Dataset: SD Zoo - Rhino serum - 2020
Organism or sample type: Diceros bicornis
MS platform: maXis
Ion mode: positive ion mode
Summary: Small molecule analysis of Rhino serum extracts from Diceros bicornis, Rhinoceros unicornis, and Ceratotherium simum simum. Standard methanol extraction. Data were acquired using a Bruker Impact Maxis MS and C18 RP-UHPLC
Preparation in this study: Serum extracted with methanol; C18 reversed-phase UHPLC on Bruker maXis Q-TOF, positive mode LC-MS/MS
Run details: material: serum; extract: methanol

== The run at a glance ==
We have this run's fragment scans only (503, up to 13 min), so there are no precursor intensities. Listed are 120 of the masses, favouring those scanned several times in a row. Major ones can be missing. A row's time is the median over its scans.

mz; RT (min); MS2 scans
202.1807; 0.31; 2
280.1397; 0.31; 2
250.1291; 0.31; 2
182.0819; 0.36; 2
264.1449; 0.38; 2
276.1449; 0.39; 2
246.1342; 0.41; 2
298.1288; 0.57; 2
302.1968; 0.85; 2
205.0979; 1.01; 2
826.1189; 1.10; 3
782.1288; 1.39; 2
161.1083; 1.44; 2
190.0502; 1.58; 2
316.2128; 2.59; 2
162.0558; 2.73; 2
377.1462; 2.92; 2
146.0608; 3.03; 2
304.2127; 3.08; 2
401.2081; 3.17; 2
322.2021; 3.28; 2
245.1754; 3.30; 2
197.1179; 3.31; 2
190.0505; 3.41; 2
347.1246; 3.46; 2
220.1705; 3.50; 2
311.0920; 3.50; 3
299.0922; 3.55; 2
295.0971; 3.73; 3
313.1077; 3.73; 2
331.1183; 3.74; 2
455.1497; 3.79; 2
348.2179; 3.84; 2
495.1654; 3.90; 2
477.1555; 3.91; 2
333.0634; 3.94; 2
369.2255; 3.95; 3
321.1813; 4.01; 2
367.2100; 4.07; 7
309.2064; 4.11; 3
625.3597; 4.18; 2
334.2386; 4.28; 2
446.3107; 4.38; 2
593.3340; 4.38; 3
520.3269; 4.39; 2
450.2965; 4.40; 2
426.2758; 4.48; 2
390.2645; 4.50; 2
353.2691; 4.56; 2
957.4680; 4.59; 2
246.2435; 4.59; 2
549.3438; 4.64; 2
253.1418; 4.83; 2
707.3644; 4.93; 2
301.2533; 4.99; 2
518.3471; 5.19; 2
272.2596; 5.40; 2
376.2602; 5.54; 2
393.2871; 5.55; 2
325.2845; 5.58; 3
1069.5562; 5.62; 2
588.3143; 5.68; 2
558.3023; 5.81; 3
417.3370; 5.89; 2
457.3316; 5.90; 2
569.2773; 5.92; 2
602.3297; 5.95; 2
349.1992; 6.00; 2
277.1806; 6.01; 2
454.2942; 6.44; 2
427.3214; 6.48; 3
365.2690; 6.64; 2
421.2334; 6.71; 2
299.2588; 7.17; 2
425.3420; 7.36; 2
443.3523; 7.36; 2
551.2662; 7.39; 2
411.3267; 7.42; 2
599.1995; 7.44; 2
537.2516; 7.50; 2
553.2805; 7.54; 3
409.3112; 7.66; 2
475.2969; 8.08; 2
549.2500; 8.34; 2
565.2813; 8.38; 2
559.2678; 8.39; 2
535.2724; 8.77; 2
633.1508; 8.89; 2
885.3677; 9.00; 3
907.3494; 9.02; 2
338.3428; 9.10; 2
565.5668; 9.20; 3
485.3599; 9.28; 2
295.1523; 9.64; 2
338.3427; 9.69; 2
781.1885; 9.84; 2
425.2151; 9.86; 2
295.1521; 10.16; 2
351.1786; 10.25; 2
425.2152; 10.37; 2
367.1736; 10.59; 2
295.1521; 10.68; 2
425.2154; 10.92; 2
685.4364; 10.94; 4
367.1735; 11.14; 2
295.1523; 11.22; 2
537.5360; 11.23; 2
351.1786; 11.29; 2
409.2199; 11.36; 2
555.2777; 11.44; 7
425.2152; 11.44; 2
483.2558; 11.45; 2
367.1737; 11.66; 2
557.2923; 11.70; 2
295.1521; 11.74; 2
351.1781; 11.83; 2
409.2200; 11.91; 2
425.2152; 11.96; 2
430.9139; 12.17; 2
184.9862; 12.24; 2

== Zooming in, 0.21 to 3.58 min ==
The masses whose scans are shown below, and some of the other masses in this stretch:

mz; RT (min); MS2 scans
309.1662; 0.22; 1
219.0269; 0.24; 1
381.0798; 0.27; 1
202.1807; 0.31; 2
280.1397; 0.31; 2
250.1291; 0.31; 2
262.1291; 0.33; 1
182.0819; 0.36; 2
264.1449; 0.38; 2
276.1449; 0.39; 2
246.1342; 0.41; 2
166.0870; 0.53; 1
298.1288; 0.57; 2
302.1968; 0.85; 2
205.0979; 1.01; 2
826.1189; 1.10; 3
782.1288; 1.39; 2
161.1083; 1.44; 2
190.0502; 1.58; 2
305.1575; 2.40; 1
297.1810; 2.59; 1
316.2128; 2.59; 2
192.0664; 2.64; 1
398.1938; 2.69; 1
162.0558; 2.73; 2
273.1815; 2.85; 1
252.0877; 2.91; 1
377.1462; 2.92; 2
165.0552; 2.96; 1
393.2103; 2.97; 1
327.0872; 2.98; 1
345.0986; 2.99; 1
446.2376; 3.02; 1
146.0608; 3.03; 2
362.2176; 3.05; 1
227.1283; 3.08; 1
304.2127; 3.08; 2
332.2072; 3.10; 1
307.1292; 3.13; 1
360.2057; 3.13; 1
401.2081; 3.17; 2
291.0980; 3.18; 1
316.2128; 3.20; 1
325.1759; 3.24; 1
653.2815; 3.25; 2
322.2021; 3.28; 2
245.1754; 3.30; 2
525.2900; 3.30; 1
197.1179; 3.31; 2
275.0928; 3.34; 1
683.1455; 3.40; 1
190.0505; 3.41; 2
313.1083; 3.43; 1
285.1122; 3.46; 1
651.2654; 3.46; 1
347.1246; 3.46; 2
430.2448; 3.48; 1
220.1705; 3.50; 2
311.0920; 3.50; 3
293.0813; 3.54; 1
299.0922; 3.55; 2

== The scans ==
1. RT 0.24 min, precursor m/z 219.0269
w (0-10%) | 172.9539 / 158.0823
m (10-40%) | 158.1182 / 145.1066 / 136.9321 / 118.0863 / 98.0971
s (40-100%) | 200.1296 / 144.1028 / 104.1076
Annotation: Formula: undetermined. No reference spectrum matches.

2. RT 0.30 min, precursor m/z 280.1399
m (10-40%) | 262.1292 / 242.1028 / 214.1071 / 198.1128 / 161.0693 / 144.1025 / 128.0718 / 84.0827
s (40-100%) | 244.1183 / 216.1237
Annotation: Ion C11H22NO7+, likely [M+H]+ of C11H21NO7; structure open. Confidence 0.95. Likely class: Carboxylic acids and derivatives.
Structure candidates for C11H21NO7 [M+H]+, most likely first:
- CC(C)C(NCC(=O)C(O)C(O)C(O)CO)C(=O)O 22%
- N-(1-Deoxy-1-fructosyl)valine, CC(C)C(NCC1(O)OC(CO)C(O)C1O)C(=O)O 20%
- N-(1-deoxy-fructopyranos-1-yl)-valine betaine, CC(C)C(NCC1(O)OCC(O)C(O)C1O)C(=O)O 19%
- CC(C)C(NC(C=O)C(O)C(O)C(O)CO)C(=O)O 8%
- something else 31%
Peaks:
- 128.0718 C6H10NO2+
- 144.1025 C7H14NO2+
- 198.1128 C10H16NO3+
- 214.1071 C10H16NO4+
- 216.1237 C10H18NO4+ (loss of CH2O2 + H2O)
- 244.1183 C11H18NO5+ (loss of 2 H2O)
- 262.1292 C11H20NO6+ (loss of H2O)

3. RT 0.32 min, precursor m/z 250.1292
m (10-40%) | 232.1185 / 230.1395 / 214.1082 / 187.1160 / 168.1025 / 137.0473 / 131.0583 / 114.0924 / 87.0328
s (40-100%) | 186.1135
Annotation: Ion C10H20NO6+, likely [M+H]+ of C10H19NO6; structure open. Confidence 0.95.
Peaks:
- 114.0924 C6H12NO+
- 168.1025 C9H14NO2+
- 186.1135 C9H16NO3+ (loss of CH2O2 + H2O)
- 214.1082 C10H16NO4+ (loss of 2 H2O)
- 232.1185 C10H18NO5+ (loss of H2O)

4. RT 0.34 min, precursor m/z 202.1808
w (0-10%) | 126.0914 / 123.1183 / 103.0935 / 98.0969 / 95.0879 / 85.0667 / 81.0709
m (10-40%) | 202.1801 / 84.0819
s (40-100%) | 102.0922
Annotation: [M+H]+ of C11H23NO2, probably 4-Hydroxy-1-(2-hydroxyethyl)-2,2,6,6-tetramethylpiperidine, CC1(C)CC(O)CC(C)(C)N1CCO. Confidence 0.75. Likely class: Piperidines.
Structure candidates for C11H23NO2 [M+H]+, most likely first:
- 4-Hydroxy-1-(2-hydroxyethyl)-2,2,6,6-tetramethylpiperidine, CC1(C)CC(O)CC(C)(C)N1CCO 75%
- 1-hydroxy-2,2,6-trimethyl-6-propylpiperidin-4-ol, CCCC1(C)CC(O)CC(C)(C)N1O 3%
- something else 22%
Peaks:
- 81.0709 C6H9+
- 84.0819 C5H10N+ tetrahydropyridinium (piperidine type)
- 102.0922 C5H12NO+
- 123.1183 C9H15+
- 202.1801 C11H24NO2+ (precursor)

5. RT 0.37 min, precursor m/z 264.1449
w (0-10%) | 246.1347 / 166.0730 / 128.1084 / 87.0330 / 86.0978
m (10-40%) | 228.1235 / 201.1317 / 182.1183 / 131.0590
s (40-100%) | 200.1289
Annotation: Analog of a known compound (CC(C)(C)C(N)C(=O)OCC(=O)C(O)C(O)C(O)CO); mass difference -30.0106, -CH2O. Ion C11H22NO6+, neutral C11H21NO6. Treat the relationship as a lead only.
Peaks:
- 86.0978 C5H12N+
- 128.1084 C7H14NO+
- 182.1183 C10H16NO2+
- 200.1289 C10H18NO3+ (loss of CH2O2 + H2O)
- 228.1235 C11H18NO4+ (loss of 2 H2O)
- 246.1347 C11H20NO5+ (loss of H2O)

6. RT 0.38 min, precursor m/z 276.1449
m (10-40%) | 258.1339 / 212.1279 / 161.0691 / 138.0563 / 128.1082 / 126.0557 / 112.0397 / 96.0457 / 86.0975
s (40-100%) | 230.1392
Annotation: The ion is C12H22NO6+. Confidence 1.00. Likely class: Carboxylic acids and derivatives.
Peaks:
- 86.0975 C5H12N+
- 96.0457 C5H6NO+
- 112.0397 C5H6NO2+
- 126.0557 C6H8NO2+
- 128.1082 C7H14NO+
- 138.0563 C7H8NO2+
- 212.1279 C11H18NO3+ (loss of CH2O2 + H2O)
- 230.1392 C11H20NO4+ (loss of CH2O2)
- 258.1339 C12H20NO5+ (loss of H2O)

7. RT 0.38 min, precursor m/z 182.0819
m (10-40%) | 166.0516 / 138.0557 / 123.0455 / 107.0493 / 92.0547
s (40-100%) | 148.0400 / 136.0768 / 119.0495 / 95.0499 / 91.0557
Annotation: Tentative: Tyrosine (C9H11NO3, [M+H]+), NC(Cc1ccc(O)cc1)C(=O)O, or a close isomer. Compound class: Carboxylic acids and derivatives.
Peaks:
- 91.0557 C7H7+ (loss of C2H5NO3)
- 95.0499 C6H7O+ (loss of C3H5NO2)
- 107.0493 C7H7O+ (loss of C2H5NO2)
- 119.0495 C8H7O+ (loss of CH5NO2)
- 123.0455 C7H7O2+ (loss of C2H5NO)
- 136.0768 C8H10NO+ (loss of CH2O2)

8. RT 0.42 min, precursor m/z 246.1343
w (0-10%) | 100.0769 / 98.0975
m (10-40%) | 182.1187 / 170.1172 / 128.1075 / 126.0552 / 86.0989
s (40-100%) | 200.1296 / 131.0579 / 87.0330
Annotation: The ion is C11H20NO5+. Confidence 0.99. Likely class: Carboxylic acids and derivatives.
Structure candidates for C11H19NO5 [M+H]+, most likely first:
- CC(C)CC(C(=O)O)N1CC(O)CC1C(=O)O 11%
- something else 89%
Peaks:
- 98.0975 C6H12N+
- 100.0769 C5H10NO+
- 126.0552 C6H8NO2+
- 128.1075 C7H14NO+
- 182.1187 C10H16NO2+ (loss of CH2O2 + H2O)
- 200.1296 C10H18NO3+ (loss of CH2O2)

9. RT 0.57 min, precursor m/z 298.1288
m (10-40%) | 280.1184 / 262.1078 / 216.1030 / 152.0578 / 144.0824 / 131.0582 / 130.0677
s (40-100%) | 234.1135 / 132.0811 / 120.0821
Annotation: Ion C14H20NO6+, likely [M+H]+ of C14H19NO6; structure open. Confidence 0.96. Likely class: Carboxylic acids and derivatives.
Structure candidates for C14H19NO6 [M+H]+, most likely first:
- O=C(O)C(Cc1ccccc1)NCC1(O)OCC(O)C1O 28%
- O=CC(NC(Cc1ccccc1)C(=O)O)C(O)C(O)CO (in silico) 5%
- O=C(O)C(Cc1ccccc1)N=CC(O)C(O)C(O)CO (in silico) 3%
- something else 64%
Peaks:
- 120.0821 C8H10N+
- 132.0811 C9H10N+
- 144.0824 C10H10N+
- 216.1030 C13H14NO2+
- 234.1135 C13H16NO3+ (loss of CH2O2 + H2O)
- 262.1078 C14H16NO4+ (loss of 2 H2O)
- 280.1184 C14H18NO5+ (loss of H2O)

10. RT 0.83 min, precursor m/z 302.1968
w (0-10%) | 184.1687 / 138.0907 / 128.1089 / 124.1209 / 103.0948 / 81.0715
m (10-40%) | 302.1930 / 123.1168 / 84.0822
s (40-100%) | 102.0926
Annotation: Tentatively CC1(C)CC(OC(=O)CCC(=O)O)CC(C)(C)N1CCO (C15H27NO5, [M+H]+). Confidence 0.64.
Structure candidates for C15H27NO5 [M+H]+, most likely first:
- CC1(C)CC(OC(=O)CCC(=O)O)CC(C)(C)N1CCO 64%
- CC1(C)CC(O)CC(C)(C)N1CCOC(=O)CCC(=O)O 5%
- CCON1C(C)(C)CC(OC(=O)CCC(=O)O)CC1(C)C 4%
- CC(O)N1C(C)(C)CC(OC(=O)CCC(=O)O)CC1(C)C 3%
- something else 24%
Peaks:
- 81.0715 C6H9+
- 84.0822 C5H10N+
- 102.0926 C5H12NO+
- 123.1168 C9H15+
- 128.1089 C7H14NO+

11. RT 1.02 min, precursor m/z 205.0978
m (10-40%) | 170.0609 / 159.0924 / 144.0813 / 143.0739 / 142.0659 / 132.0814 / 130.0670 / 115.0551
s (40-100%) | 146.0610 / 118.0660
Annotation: [M+H]+ of Tryptophan (C11H12N2O2); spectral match. NC(Cc1c[nH]c2ccccc12)C(=O)O. Compound class: Organoheterocyclic compounds > Indoles and derivatives.
Peaks:
- 115.0551 C9H7+ (loss of C2H6N2O2)
- 118.0660 C8H8N+ (piece *c1c[nH]c2ccccc12)
- 130.0670 C9H8N+ indolylmethyl (quinolinium)
- 132.0814 C9H10N+ (piece *Cc1c[nH]c2ccccc12)
- 142.0659 C10H8N+ (loss of CH5NO2)
- 144.0813 C10H10N+ (loss of CH3NO2)
- 146.0610 C9H8NO+ (loss of C2H5NO)
- 159.0924 C10H11N2+ tryptophan immonium
- 170.0609 C11H8NO+ (loss of H2O + NH3)

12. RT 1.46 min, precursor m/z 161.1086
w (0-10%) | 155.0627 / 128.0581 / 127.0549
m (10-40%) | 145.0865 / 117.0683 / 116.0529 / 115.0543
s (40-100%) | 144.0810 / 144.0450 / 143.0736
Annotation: [M+H]+ of C10H12N2, probably Tryptamine, NCCc1c[nH]c2ccccc12. Confidence 0.81. Likely class: Indoles and derivatives.
Structure candidates for C10H12N2 [M+H]+, most likely first:
- Tryptamine, NCCc1c[nH]c2ccccc12 81%
- something else 19%
Peaks:
- 115.0543 C9H7+ (loss of CH6N2)
- 144.0810 C10H10N+ (loss of NH3)

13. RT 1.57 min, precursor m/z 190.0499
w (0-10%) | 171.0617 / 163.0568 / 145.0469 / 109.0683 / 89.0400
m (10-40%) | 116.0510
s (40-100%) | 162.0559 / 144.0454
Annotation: [M+H]+ of C10H7NO3; a weak lead is Kynurenic acid, O=C(O)c1cc(=O)c2ccccc2[nH]1 or something close to it. Confidence 0.53. Likely class: Quinolines and derivatives.
Structure candidates for C10H7NO3 [M+H]+, most likely first:
- Kynurenic acid, O=C(O)c1cc(=O)c2ccccc2[nH]1 39%
- 8-hydroxy-2-quinolinecarboxylic acid, O=C(O)c1ccc2cccc(O)c2n1 5%
- something else 56%
Peaks:
- 89.0400 C7H5+
- 116.0510 C8H6N+ (loss of C2H2O3)
- 144.0454 C9H6NO+ (loss of CH2O2)
- 162.0559 C9H8NO2+ (loss of CO)

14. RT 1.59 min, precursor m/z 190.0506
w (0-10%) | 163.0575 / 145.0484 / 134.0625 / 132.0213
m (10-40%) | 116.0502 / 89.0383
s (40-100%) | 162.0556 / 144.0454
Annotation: [M+H]+, C10H7NO3, O=C(O)c1cc(O)c2ccccc2n1, Kynurenic acid [level 2] Alternative with the same formula: 1-oxo-1,2-dihydroisoquinoline-3-carboxylic acid (O=C(O)c1cc2ccccc2c(=O)[nH]1). Belongs to Organoheterocyclic compounds > Quinolines and derivatives.
Peaks:
- 89.0383 C7H5+
- 116.0502 C8H6N+ (loss of C2H2O3)
- 144.0454 C9H6NO+ (loss of CH2O2)
- 162.0556 C9H8NO2+ (loss of CO)

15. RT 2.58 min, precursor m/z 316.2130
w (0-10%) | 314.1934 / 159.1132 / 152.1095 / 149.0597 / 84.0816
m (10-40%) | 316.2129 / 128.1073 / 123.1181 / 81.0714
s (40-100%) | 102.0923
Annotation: Ion C16H30NO5+, likely [M+H]+ of C16H29NO5; structure open. Confidence 0.86.
Structure candidates for C16H29NO5 [M+H]+, most likely first:
- COC(=O)CCC(=O)OCCN1C(C)(C)CC(O)CC1(C)C 11%
- CC1(C)CC(OC(=O)CCCC(=O)O)CC(C)(C)N1CCO (in silico) 3%
- COC(=O)CCC(=O)OC1CC(C)(C)N(CCO)C(C)(C)C1 (in silico) 3%
- something else 83%
Peaks:
- 81.0714 C6H9+
- 84.0816 C5H10N+
- 102.0923 C5H12NO+
- 123.1181 C9H15+
- 128.1073 C7H14NO+
- 149.0597 C9H9O2+
- 316.2129 C16H30NO5+ (precursor)

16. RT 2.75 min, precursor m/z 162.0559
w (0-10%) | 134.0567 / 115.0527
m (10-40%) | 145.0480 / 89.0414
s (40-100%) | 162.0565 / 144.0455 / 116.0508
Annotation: Ion C9H8NO2+, likely [M+H]+ of C9H7NO2; structure open. Confidence 0.99.
Structure candidates for C9H7NO2 [M+H]+, most likely first:
- 2,4-Quinolinediol, Oc1cc(O)c2ccccc2n1 11%
- 2,8-Quinolinediol, O=c1ccc2cccc(O)c2[nH]1 6%
- quinoline-2,6-diol, Oc1ccc2nc(O)ccc2c1 4%
- 7-hydroxy-1H-quinolin-2-one, O=c1ccc2ccc(O)cc2[nH]1 4%
- something else 75%
Peaks:
- 116.0508 C8H6N+ (loss of CH2O2)
- 144.0455 C9H6NO+ (loss of H2O)
- 162.0565 C9H8NO2+ (precursor)

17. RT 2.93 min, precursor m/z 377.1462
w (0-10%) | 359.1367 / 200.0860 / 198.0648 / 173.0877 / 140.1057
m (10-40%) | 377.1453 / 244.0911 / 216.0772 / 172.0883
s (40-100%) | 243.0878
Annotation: Tentative: Riboflavin (C17H20N4O6, [M+H]+), Cc1cc2nc3c(=O)[nH]c(=O)nc-3n(CC(O)C(O)C(O)CO)c2cc1C, or a close isomer. Compound class: Organoheterocyclic compounds / Pteridines and derivatives.
Peaks:
- 172.0883 C10H10N3+
- 216.0772 C11H10N3O2+
- 377.1453 C17H21N4O6+ (precursor)

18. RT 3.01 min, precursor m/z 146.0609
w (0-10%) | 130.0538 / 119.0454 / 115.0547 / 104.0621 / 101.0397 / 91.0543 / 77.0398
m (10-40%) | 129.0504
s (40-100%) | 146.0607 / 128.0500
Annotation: The ion is C9H8NO+. Confidence 1.00. Likely class: Isoquinolines and derivatives.
Peaks:
- 77.0398 C6H5+ (loss of C3H3NO)
- 128.0500 C9H6N+ (loss of H2O)
- 146.0607 C9H8NO+ (precursor)

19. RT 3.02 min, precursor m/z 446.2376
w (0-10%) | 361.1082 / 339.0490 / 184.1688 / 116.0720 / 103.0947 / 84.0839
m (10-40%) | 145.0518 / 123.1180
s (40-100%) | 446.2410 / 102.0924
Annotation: Small ions: 123.1180 C9H15+, 116.0720 C5H10NO2+. Formula: undetermined. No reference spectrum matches.

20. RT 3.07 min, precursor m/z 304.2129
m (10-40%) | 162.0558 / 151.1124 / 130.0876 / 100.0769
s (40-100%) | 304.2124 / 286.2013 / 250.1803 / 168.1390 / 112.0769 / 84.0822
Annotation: Ion C15H30NO5+, likely [M+H]+ of C15H29NO5; structure open. Confidence 0.99. Likely class: Fatty Acyls.
Structure candidates for C15H29NO5 [M+H]+, most likely first:
- O=C(O)CCCCCCCC(O)CNCCCCC(=O)O (in silico) 11%
- something else 89%
Peaks:
- 84.0822 C5H10N+
- 100.0769 C5H10NO+
- 112.0769 C6H10NO+
- 130.0876 C6H12NO2+
- 151.1124 C10H15O+
- 168.1390 C10H18NO+
- 250.1803 C15H24NO2+ (loss of 3 H2O)
- 286.2013 C15H28NO4+ (loss of H2O)
- 304.2124 C15H30NO5+ (precursor)

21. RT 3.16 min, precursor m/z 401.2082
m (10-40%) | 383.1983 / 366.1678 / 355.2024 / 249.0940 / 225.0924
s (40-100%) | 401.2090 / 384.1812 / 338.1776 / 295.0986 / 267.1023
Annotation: Tentative composition C22H29N2O5+. Confidence 0.59.
Peaks:
- 225.0924 C15H13O2+
- 267.1023 C17H15O3+
- 338.1776 C21H24NO3+ (loss of CH5NO2)
- 355.2024 C21H27N2O3+ (loss of CH2O2)
- 383.1983 C22H27N2O4+ (loss of H2O)
- 384.1812 C22H26NO5+ (loss of NH3)
- 401.2090 C22H29N2O5+ (precursor)

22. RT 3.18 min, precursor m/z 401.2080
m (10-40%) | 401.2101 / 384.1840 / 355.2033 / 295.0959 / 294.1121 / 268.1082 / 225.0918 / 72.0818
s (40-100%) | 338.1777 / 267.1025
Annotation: Tentative composition C22H29N2O5+. Confidence 0.59.
Peaks:
- 72.0818 C4H10N+
- 225.0918 C15H13O2+
- 267.1025 C17H15O3+
- 338.1777 C21H24NO3+ (loss of CH5NO2)
- 355.2033 C21H27N2O3+ (loss of CH2O2)
- 384.1840 C22H26NO5+ (loss of NH3)

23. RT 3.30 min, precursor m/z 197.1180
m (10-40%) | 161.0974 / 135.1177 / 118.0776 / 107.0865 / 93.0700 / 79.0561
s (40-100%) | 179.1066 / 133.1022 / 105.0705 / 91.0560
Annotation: Level 2: Loliolide | C11H16O3 | [M+H]+ | CC1(C)CC(O)CC2(C)OC(=O)C=C12. Compound class: Benzofurans.
Peaks:
- 91.0560 C7H7+
- 93.0700 C7H9+
- 105.0705 C8H9+ (loss of C3H8O3)
- 107.0865 C8H11+ (loss of C3H6O3)
- 133.1022 C10H13+ (loss of CH2O2 + H2O)
- 135.1177 C10H15+ (loss of CH2O3)
- 161.0974 C11H13O+ (loss of 2 H2O)
- 179.1066 C11H15O2+ (loss of H2O)

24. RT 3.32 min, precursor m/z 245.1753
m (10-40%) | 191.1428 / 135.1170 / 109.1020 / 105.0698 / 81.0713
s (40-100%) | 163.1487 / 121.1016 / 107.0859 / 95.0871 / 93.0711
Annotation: Ion C13H25O4+, likely [M+H]+ of C13H24O4; structure open. Confidence 0.95. Likely class: Prenol lipids.
Peaks:
- 81.0713 C6H9+
- 93.0711 C7H9+
- 95.0871 C7H11+
- 105.0698 C8H9+
- 107.0859 C8H11+
- 109.1020 C8H13+
- 121.1016 C9H13+
- 135.1170 C10H15+
- 163.1487 C12H19+
- 191.1428 C13H19O+ (loss of 3 H2O)

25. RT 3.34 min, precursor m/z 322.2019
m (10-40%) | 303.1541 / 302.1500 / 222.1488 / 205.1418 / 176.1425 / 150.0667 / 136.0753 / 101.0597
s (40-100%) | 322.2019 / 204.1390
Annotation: Tentative composition C18H28NO4+. Confidence 0.56.
Peaks:
- 101.0597 C5H9O2+
- 136.0753 C8H10NO+
- 204.1390 C13H18NO+
- 222.1488 C13H20NO2+
- 322.2019 C18H28NO4+ (precursor)

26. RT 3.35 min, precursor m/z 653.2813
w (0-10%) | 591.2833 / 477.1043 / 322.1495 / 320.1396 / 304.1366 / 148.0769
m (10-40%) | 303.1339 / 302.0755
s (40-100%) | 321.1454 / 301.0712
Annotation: Formula C36H39F3N2O6 ([M+H]+), rings plus double bonds: 17. No structure assigned.

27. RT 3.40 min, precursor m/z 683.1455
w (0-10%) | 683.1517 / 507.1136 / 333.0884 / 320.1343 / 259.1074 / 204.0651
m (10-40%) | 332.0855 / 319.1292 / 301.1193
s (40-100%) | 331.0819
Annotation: The ion is C29H31O19+. Confidence 1.00. Likely class: Flavonoids.
Peaks:
- 331.0819 C17H15O7+
- 683.1517 C29H31O19+ (precursor)

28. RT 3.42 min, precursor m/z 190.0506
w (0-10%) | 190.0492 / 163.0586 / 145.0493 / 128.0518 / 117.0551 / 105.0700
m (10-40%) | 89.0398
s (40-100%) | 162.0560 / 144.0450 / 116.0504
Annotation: Kynurenic acid, C10H7NO3, [M+H]+, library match (level 2). SMILES O=C(O)c1cc(O)c2ccccc2n1. Compound class: Organoheterocyclic compounds > Quinolines and derivatives.
Peaks:
- 89.0398 C7H5+
- 116.0504 C8H6N+ (loss of C2H2O3)
- 144.0450 C9H6NO+ (loss of CH2O2)
- 162.0560 C9H8NO2+ (loss of CO)
- 190.0492 C10H8NO3+ (precursor)

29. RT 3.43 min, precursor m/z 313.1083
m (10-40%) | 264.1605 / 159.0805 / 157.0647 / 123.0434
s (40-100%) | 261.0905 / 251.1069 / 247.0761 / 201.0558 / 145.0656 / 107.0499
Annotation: Ion C18H17O5+, likely [M+H]+ of C18H16O5; structure open. Confidence 0.74.
Peaks:
- 107.0499 C7H7O+
- 145.0656 C10H9O+
- 157.0647 C11H9O+
- 159.0805 C11H11O+
- 201.0558 C12H9O3+
- 247.0761 C17H11O2+
- 251.1069 C17H15O2+ (loss of CH2O3)

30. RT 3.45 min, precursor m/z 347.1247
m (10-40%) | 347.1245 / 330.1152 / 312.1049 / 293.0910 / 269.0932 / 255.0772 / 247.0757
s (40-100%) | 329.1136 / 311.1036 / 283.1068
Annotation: Ion C17H19N2O6+, likely [M+H]+ of C17H18N2O6; structure open. Confidence 0.94.
Peaks:
- 255.0772 C14H11N2O3+ (loss of C3H8O3)
- 269.0932 C15H13N2O3+ (loss of C2H6O3)
- 311.1036 C17H15N2O4+ (loss of 2 H2O)
- 329.1136 C17H17N2O5+ (loss of H2O)
- 347.1245 C17H19N2O6+ (precursor)

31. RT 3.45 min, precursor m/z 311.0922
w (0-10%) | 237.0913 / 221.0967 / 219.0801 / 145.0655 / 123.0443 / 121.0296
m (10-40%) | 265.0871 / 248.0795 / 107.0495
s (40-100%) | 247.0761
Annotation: Ion C18H15O5+, likely [M+H]+ of C18H14O5; structure open. Confidence 0.87.
Peaks:
- 107.0495 C7H7O+
- 121.0296 C7H5O2+
- 123.0443 C7H7O2+
- 145.0655 C10H9O+
- 219.0801 C16H11O+ (loss of C2H4O4)
- 221.0967 C16H13O+ (loss of C2H2O4)
- 237.0913 C16H13O2+ (loss of C2H2O3)
- 247.0761 C17H11O2+ (loss of CH2O2 + H2O)
- 265.0871 C17H13O3+ (loss of CH2O2)

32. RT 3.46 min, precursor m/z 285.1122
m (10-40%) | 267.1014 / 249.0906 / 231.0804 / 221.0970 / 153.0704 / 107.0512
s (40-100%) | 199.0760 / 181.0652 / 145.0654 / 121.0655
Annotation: Ion C17H17O4+, likely [M+H]+ of C17H16O4; structure open. Confidence 0.91.
Peaks:
- 121.0655 C8H9O+
- 145.0654 C10H9O+
- 153.0704 C12H9+
- 181.0652 C13H9O+
- 199.0760 C13H11O2+ (loss of C4H6O2)
- 221.0970 C16H13O+ (loss of CH2O2 + H2O)
- 231.0804 C17H11O+ (loss of 3 H2O)
- 249.0906 C17H13O2+ (loss of 2 H2O)
- 267.1014 C17H15O3+ (loss of H2O)

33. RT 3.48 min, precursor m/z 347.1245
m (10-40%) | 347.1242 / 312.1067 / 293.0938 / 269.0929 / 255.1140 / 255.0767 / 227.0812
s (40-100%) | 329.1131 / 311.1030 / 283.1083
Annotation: The ion is C17H19N2O6+. Confidence 1.00.
Peaks:
- 227.0812 C13H11N2O2+
- 255.0767 C14H11N2O3+ (loss of C3H8O3)
- 255.1140 C15H15N2O2+ (loss of C2H4O4)
- 269.0929 C15H13N2O3+ (loss of C2H6O3)
- 283.1083 C16H15N2O3+ (loss of CH2O2 + H2O)
- 293.0938 C17H13N2O3+ (loss of 3 H2O)
- 311.1030 C17H15N2O4+ (loss of 2 H2O)
- 329.1131 C17H17N2O5+ (loss of H2O)
- 347.1242 C17H19N2O6+ (precursor)

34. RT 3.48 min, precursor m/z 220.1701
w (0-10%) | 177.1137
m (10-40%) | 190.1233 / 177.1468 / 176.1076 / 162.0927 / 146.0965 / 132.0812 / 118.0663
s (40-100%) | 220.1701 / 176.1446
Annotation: Ion C14H22NO+, likely [M+H]+ of C14H21NO; structure open. Confidence 0.96.
Structure candidates for C14H21NO [M+H]+, most likely first:
- 4-(4-butylphenyl)morpholine, CCCCc1ccc(N2CCOCC2)cc1 14%
- 4-[4-(2-methylpropyl)phenyl]morpholine, CC(C)Cc1ccc(N2CCOCC2)cc1 5%
- 4-[3-(2-methylpropyl)phenyl]morpholine, CC(C)Cc1cccc(N2CCOCC2)c1 4%
- something else 77%
Peaks:
- 118.0663 C8H8N+
- 132.0812 C9H10N+ (loss of C5H12O)
- 146.0965 C10H12N+ (loss of C4H10O)
- 162.0927 C10H12NO+ (loss of C4H10)
- 176.1076 C11H14NO+ (loss of C3H8)
- 176.1446 C12H18N+ (loss of C2H4O)
- 190.1233 C12H16NO+ (loss of C2H6)
- 220.1701 C14H22NO+ (precursor)

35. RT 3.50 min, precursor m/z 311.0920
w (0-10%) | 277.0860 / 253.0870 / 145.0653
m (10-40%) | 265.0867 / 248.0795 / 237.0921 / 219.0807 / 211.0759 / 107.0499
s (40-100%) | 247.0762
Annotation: Ion C18H15O5+, likely [M+H]+ of C18H14O5; structure open. Confidence 0.88.
Peaks:
- 107.0499 C7H7O+
- 145.0653 C10H9O+
- 211.0759 C14H11O2+
- 219.0807 C16H11O+ (loss of C2H4O4)
- 237.0921 C16H13O2+ (loss of C2H2O3)
- 247.0762 C17H11O2+ (loss of CH2O2 + H2O)
- 253.0870 C16H13O3+ (loss of C2H2O2)
- 265.0867 C17H13O3+ (loss of CH2O2)

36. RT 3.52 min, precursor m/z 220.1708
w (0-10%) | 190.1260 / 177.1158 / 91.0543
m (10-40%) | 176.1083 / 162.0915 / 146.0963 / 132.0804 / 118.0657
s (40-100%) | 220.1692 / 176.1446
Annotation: Ion C14H22NO+, likely [M+H]+ of C14H21NO; structure open. Confidence 0.96.
Structure candidates for C14H21NO [M+H]+, most likely first:
- 4-(4-butylphenyl)morpholine, CCCCc1ccc(N2CCOCC2)cc1 14%
- 4-[4-(2-methylpropyl)phenyl]morpholine, CC(C)Cc1ccc(N2CCOCC2)cc1 5%
- 4-[3-(2-methylpropyl)phenyl]morpholine, CC(C)Cc1cccc(N2CCOCC2)c1 4%
- something else 77%
Peaks:
- 91.0543 C7H7+
- 118.0657 C8H8N+
- 132.0804 C9H10N+ (loss of C5H12O)
- 146.0963 C10H12N+ (loss of C4H10O)
- 162.0915 C10H12NO+ (loss of C4H10)
- 176.1083 C11H14NO+ (loss of C3H8)
- 176.1446 C12H18N+ (loss of C2H4O)
- 220.1692 C14H22NO+ (precursor)

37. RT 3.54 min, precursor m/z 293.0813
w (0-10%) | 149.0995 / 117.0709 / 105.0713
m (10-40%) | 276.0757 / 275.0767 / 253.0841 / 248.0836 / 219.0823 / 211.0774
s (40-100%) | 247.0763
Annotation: Elutes with scan 31, and together they fit one molecule, C18H14O5, as [M+H]+ there and [M+H-H2O]+ here. So this ion is probably C18H13O4+.
Structure candidates for C18H12O4 [M+H]+, most likely first:
- 2,3-bis(4-hydroxyphenyl)cyclohexa-2,5-diene-1,4-dione, O=C1C=CC(=O)C(c2ccc(O)cc2)=C1c1ccc(O)cc1 6%
- 4,5,9-trihydroxy-2-methylbenzo[b]fluoren-10-one, Cc1cc(O)c2c(c1)C=C1C(=O)c3c(O)cccc3C(O)=C12 4%
- something else 90%
Peaks:
- 211.0774 C14H11O2+ (loss of C4H2O2)
- 219.0823 C16H11O+ (loss of C2H2O3)
- 247.0763 C17H11O2+ (loss of CH2O2)

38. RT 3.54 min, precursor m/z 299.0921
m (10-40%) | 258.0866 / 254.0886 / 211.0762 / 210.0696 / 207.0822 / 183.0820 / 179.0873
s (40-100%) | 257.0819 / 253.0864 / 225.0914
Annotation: The ion is C17H15O5+. Confidence 1.00.
Peaks:
- 179.0873 C14H11+
- 183.0820 C13H11O+
- 207.0822 C15H11O+ (loss of C2H4O4)
- 211.0762 C14H11O2+ (loss of C3H4O3)
- 225.0914 C15H13O2+ (loss of C2H2O3)
- 253.0864 C16H13O3+ (loss of CH2O2)
- 257.0819 C15H13O4+ (loss of C2H2O)

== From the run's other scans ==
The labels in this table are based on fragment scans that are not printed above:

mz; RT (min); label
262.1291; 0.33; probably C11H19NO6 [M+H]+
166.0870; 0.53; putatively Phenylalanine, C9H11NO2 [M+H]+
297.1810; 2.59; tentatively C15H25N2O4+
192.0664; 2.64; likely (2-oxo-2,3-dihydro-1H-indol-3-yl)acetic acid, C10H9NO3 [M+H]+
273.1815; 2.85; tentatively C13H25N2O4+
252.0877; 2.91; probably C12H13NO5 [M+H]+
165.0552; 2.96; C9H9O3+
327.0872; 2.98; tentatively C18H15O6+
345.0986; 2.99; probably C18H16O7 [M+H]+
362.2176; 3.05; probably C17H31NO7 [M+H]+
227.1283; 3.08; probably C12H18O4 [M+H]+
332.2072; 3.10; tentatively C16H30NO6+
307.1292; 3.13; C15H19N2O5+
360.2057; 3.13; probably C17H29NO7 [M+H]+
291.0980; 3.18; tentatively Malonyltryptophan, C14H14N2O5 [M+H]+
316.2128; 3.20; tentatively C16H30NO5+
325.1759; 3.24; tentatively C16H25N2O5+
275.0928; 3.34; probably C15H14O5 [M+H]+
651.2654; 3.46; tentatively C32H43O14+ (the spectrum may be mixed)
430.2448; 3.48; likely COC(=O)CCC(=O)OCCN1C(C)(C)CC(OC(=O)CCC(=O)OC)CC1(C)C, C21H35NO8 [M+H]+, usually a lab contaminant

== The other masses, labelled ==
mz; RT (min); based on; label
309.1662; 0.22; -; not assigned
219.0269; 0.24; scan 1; not assigned
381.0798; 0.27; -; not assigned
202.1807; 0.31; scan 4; likely 4-Hydroxy-1-(2-hydroxyethyl)-2,2,6,6-tetramethylpiperidine, C11H23NO2 [M+H]+, usually a lab contaminant
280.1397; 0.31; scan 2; probably C11H21NO7 [M+H]+
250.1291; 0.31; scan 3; probably C10H19NO6 [M+H]+
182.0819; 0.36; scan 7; tentatively Tyrosine or an isomer, C9H11NO3 [M+H]+
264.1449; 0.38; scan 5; C11H22NO6+
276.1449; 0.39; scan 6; C12H22NO6+
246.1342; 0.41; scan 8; C11H20NO5+
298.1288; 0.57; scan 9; probably C14H19NO6 [M+H]+
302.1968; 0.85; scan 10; tentatively CC1(C)CC(OC(=O)CCC(=O)O)CC(C)(C)N1CCO, C15H27NO5 [M+H]+, usually a lab contaminant
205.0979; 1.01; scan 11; putatively Tryptophan, C11H12N2O2 [M+H]+
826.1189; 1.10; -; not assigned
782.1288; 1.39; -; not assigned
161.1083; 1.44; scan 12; likely Tryptamine, C10H12N2 [M+H]+
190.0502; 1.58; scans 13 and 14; putatively Kynurenic acid or an isomer, C10H7NO3 [M+H]+
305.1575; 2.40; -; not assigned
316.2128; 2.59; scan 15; probably C16H29NO5 [M+H]+
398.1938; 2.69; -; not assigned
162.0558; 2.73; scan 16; probably C9H7NO2 [M+H]+
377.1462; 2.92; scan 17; tentatively Riboflavin or an isomer, C17H20N4O6 [M+H]+
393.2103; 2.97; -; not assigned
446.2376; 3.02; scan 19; not assigned
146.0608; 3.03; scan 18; C9H8NO+
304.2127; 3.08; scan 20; probably C15H29NO5 [M+H]+
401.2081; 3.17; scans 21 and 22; tentatively C22H29N2O5+
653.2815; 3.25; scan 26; probably C36H39F3N2O6 [M+H]+
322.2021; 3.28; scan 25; tentatively C18H28NO4+
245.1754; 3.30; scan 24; probably C13H24O4 [M+H]+
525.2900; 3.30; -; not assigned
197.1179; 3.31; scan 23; putatively Loliolide, C11H16O3 [M+H]+
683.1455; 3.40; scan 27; C29H31O19+
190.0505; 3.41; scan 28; putatively Kynurenic acid, C10H7NO3 [M+H]+
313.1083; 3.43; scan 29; probably C18H16O5 [M+H]+
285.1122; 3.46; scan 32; probably C17H16O4 [M+H]+
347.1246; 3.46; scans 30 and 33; probably C17H18N2O6 [M+H]+
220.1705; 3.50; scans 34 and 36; probably C14H21NO [M+H]+
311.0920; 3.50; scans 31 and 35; probably C18H14O5 [M+H]+
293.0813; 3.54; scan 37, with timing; probably [M+H-H2O]+ of the molecule that gives 311.0920 (C18H14O5)
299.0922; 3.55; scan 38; C17H15O5+

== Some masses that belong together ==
- At 3.50 min, 2 masses probably come from one molecule, C18H14O5: 311.0920 [M+H]+ and 293.0813 [M+H-H2O]+.